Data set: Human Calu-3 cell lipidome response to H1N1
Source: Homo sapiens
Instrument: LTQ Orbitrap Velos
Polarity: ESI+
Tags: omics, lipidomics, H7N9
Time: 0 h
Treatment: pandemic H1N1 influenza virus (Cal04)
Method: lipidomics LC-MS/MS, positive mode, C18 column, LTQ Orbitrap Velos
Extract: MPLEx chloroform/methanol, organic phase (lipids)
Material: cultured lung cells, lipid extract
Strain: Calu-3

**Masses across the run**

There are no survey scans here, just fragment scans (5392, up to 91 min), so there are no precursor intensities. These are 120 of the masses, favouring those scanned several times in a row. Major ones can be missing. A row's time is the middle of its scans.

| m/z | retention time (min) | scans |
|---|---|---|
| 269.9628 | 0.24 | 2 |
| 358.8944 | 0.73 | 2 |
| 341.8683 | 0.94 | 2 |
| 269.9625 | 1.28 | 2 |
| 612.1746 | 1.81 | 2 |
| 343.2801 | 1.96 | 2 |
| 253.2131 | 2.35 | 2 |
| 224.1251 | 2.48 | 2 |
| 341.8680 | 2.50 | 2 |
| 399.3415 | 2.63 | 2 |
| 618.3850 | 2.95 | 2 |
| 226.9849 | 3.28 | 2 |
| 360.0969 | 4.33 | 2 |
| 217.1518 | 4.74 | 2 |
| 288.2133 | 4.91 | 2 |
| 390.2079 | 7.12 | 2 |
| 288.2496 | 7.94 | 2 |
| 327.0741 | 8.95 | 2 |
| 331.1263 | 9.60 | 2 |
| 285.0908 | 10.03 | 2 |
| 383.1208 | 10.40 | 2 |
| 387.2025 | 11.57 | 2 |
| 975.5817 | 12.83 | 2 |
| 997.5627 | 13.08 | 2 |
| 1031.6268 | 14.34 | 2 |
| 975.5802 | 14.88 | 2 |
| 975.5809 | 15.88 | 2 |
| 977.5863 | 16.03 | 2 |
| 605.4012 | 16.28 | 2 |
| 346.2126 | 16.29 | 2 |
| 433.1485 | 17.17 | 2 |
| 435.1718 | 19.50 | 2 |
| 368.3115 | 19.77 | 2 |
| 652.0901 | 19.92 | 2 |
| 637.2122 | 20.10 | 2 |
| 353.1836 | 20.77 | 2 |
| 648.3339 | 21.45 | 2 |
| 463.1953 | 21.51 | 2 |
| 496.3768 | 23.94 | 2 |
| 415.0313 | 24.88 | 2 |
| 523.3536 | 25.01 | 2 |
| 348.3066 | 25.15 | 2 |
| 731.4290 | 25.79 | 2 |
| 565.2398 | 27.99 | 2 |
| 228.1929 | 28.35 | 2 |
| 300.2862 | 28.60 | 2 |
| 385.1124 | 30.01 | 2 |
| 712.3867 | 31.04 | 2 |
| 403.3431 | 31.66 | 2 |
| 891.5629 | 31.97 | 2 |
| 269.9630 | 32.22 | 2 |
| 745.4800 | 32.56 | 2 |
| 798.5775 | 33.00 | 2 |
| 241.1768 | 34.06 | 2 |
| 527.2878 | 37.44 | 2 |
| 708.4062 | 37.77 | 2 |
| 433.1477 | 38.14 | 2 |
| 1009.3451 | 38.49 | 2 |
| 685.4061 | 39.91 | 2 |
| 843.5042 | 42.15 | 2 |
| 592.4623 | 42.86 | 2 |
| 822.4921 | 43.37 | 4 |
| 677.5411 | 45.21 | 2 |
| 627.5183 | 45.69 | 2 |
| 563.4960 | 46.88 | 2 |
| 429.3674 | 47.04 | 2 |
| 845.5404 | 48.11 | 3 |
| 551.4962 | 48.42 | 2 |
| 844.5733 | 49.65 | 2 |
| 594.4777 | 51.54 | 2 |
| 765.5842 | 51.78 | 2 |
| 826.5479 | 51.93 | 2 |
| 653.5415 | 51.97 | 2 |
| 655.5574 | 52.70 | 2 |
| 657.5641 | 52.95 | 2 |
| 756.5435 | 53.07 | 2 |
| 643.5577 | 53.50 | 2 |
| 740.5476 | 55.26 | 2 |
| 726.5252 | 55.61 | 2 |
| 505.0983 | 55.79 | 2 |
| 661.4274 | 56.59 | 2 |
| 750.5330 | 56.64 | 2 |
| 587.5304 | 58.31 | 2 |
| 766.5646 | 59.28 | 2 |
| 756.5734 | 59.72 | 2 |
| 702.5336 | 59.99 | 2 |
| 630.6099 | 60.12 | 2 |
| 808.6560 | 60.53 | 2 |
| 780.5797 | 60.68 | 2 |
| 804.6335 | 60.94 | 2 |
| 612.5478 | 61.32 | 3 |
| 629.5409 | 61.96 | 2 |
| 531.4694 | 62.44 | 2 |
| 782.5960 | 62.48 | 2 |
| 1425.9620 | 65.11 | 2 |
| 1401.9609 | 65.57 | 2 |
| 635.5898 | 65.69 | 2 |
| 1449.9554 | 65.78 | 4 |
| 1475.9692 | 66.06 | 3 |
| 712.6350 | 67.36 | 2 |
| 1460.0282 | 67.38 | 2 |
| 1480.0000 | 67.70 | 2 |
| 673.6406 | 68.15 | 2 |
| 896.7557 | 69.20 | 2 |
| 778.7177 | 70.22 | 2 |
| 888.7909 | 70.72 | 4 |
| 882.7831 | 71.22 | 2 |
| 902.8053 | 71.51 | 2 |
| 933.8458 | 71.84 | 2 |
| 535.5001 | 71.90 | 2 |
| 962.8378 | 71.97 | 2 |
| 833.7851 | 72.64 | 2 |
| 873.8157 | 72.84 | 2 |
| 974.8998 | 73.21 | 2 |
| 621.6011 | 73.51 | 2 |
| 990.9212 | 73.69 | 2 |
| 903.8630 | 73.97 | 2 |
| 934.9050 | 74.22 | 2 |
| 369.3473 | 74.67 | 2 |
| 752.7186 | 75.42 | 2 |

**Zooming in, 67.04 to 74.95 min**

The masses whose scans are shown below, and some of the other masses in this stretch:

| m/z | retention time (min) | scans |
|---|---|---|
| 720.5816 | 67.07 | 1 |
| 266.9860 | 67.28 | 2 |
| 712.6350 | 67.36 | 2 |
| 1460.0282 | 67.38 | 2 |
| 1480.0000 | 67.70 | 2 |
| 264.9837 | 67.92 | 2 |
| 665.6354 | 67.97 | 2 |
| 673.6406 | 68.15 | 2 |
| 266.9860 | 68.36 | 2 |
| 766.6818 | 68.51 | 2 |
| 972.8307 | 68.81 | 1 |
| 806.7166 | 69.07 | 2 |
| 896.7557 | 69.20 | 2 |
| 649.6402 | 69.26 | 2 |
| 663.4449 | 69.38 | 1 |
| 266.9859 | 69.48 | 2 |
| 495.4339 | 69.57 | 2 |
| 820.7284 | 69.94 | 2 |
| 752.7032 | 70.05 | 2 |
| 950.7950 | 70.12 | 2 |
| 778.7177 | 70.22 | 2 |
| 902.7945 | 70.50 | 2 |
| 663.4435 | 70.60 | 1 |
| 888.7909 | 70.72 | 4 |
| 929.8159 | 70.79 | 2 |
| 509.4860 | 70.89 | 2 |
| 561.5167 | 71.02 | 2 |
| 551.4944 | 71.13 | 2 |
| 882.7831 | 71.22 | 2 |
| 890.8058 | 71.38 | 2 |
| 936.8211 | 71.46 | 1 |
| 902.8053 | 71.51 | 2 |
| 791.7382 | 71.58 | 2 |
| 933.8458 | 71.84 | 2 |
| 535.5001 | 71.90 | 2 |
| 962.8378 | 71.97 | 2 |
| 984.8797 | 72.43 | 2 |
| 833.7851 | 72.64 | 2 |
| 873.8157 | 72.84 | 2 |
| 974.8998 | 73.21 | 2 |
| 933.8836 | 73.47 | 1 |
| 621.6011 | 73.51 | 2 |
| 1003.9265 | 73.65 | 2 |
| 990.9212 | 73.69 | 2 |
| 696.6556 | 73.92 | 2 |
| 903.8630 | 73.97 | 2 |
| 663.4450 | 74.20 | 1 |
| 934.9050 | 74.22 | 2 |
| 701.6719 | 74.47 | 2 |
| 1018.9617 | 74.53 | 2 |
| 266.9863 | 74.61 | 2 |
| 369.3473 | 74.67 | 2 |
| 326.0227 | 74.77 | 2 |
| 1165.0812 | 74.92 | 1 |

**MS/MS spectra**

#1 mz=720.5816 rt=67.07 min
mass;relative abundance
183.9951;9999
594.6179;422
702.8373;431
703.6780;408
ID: Ranked ion formulas (unconfirmed): C40H84NO5P2+, score 0.10.

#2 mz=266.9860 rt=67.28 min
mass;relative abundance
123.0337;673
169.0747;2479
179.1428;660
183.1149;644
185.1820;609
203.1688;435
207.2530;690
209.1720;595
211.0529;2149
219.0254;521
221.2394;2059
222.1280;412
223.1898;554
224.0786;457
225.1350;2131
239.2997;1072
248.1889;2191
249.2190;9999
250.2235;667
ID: Likely inorganic or metal-containing ion. A better scan would help confirm this.

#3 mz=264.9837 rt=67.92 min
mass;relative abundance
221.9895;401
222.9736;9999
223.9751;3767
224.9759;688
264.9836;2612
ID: Likely inorganic or metal-containing ion.

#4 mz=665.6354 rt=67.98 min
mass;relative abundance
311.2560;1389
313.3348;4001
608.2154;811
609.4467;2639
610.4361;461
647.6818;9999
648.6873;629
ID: Likely inorganic or metal-containing ion. A better scan would help confirm this.

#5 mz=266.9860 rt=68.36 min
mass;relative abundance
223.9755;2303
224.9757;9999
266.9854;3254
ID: Likely inorganic or metal-containing ion.

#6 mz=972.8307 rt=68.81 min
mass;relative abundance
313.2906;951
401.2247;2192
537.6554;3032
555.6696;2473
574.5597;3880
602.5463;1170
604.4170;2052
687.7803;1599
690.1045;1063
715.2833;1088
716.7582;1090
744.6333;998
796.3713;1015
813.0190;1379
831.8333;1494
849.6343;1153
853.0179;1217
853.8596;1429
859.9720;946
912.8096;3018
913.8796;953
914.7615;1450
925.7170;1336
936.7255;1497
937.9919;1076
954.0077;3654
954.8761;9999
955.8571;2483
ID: Tentative composition C57H115NO8P+. A better scan would help confirm this.

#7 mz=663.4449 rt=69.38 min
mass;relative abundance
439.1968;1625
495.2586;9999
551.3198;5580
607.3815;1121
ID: Neutral losses: C4H8 to 607.3815. Ranked ion formulas (unconfirmed): C38H63O9+, score 0.24.

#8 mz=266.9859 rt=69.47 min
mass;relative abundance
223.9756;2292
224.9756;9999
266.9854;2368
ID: Likely inorganic or metal-containing ion.

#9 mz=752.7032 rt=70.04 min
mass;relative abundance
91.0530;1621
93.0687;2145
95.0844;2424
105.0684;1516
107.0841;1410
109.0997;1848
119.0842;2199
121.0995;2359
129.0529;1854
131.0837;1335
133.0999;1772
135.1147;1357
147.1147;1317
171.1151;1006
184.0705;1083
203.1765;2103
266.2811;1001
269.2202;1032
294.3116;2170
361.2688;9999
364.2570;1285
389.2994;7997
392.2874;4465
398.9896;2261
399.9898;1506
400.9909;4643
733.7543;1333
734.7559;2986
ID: Unknown.

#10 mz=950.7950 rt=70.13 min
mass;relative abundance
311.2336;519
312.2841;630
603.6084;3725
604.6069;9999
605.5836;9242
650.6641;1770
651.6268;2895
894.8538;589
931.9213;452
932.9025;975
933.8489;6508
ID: Tentative composition C57H109NO7P+. A better scan would help confirm this.
Peak assignments:
  311.2336 = C15H36O4P+
  603.6084 = C41H79O2+
  605.5836 = C40H77O3+
  651.6268 = C42H83O4+

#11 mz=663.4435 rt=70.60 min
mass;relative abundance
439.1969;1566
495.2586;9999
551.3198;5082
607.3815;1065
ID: Neutral losses: C4H8 to 607.3815. Ranked ion formulas (unconfirmed): C38H63O9+, score 0.14.

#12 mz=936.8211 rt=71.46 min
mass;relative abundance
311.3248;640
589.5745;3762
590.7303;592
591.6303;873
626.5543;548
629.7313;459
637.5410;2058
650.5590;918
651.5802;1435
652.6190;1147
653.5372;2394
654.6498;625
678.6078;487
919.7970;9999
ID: Tentative composition C57H110NO8+.
Peak assignments:
  637.5410 = C39H73O6+
  650.5590 = C36H76NO8+
  653.5372 = C39H73O7+
  919.7970 = C57H107O8+

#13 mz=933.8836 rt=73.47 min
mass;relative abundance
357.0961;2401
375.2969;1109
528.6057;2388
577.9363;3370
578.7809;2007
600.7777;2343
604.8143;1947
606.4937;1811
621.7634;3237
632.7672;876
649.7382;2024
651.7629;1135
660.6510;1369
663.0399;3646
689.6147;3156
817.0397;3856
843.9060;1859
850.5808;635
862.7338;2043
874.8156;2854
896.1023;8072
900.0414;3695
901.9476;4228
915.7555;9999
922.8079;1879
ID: Tentative composition C60H117O6+. A better scan would help confirm this.

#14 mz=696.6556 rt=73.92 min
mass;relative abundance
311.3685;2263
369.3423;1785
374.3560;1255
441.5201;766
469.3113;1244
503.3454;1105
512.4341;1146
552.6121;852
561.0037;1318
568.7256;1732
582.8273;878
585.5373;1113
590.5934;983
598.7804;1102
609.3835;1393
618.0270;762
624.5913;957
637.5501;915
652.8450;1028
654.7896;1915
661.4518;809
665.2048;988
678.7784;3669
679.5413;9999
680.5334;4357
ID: Likely inorganic or metal-containing ion.

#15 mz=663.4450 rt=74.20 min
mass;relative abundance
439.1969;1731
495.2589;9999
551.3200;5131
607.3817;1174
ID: Neutral losses: C4H8 to 607.3817. Ranked ion formulas (unconfirmed): C38H63O9+, score 0.33.

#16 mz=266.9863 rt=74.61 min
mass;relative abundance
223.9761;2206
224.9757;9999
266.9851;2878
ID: Likely inorganic or metal-containing ion.

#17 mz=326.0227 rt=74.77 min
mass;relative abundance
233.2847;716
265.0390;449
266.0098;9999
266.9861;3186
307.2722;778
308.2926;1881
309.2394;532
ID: Likely inorganic or metal-containing ion. A better scan would help confirm this.

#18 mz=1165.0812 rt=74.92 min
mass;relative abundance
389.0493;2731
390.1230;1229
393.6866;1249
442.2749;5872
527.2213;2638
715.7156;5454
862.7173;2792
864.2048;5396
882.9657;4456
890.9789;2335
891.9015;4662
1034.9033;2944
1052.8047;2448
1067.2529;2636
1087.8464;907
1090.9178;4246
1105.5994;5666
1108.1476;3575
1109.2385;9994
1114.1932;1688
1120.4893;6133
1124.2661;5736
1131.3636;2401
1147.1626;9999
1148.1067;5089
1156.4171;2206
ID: Tentative composition C76H142NO6+. A better scan would help confirm this.

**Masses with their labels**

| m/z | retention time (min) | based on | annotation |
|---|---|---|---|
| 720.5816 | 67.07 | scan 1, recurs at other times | unknown (perhaps background, or a peak's tail) |
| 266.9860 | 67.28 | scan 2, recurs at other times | probably an inorganic or metal-containing ion (perhaps background, or a peak's tail) |
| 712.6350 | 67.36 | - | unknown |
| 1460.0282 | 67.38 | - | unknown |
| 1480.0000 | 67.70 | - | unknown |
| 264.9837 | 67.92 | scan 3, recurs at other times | probably an inorganic or metal-containing ion (perhaps background, or a peak's tail) |
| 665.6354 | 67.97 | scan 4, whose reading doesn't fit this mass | unknown |
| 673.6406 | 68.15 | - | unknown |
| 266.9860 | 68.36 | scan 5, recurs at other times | probably an inorganic or metal-containing ion (perhaps background, or a peak's tail) |
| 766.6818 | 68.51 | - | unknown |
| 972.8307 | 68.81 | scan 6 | tentatively C57H115NO8P+ |
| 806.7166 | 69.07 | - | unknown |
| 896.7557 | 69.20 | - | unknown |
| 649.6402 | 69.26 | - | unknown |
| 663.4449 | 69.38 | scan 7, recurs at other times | unknown (perhaps background, or a peak's tail) |
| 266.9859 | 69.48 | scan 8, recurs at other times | probably an inorganic or metal-containing ion (perhaps background, or a peak's tail) |
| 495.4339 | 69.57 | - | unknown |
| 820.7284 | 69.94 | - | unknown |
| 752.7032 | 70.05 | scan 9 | unknown |
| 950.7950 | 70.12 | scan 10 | tentatively C57H109NO7P+ |
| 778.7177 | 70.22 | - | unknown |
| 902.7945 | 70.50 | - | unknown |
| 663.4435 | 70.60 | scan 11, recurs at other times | unknown (perhaps background, or a peak's tail) |
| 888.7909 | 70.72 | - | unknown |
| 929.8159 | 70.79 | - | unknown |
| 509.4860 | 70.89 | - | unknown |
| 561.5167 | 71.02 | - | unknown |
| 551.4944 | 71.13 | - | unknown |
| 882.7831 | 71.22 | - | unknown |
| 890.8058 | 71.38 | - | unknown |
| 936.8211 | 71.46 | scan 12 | tentatively C57H110NO8+ |
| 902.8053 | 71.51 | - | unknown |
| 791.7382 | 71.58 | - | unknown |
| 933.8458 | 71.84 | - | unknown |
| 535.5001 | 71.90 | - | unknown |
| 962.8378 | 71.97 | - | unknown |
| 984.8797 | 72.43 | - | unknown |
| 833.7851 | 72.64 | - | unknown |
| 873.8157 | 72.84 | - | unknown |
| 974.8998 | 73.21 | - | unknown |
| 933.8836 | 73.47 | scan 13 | tentatively C60H117O6+ |
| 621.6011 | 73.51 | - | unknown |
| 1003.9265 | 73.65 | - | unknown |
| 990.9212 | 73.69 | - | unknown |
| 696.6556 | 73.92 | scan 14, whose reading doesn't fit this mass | unknown |
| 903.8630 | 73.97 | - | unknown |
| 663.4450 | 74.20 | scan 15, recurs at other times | unknown (perhaps background, or a peak's tail) |
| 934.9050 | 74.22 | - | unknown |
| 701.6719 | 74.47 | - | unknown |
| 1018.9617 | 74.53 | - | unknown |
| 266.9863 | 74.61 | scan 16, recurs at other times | probably an inorganic or metal-containing ion (perhaps background, or a peak's tail) |
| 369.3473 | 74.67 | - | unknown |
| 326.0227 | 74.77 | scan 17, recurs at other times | probably an inorganic or metal-containing ion (perhaps background, or a peak's tail) |
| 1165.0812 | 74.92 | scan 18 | tentatively C76H142NO6+ |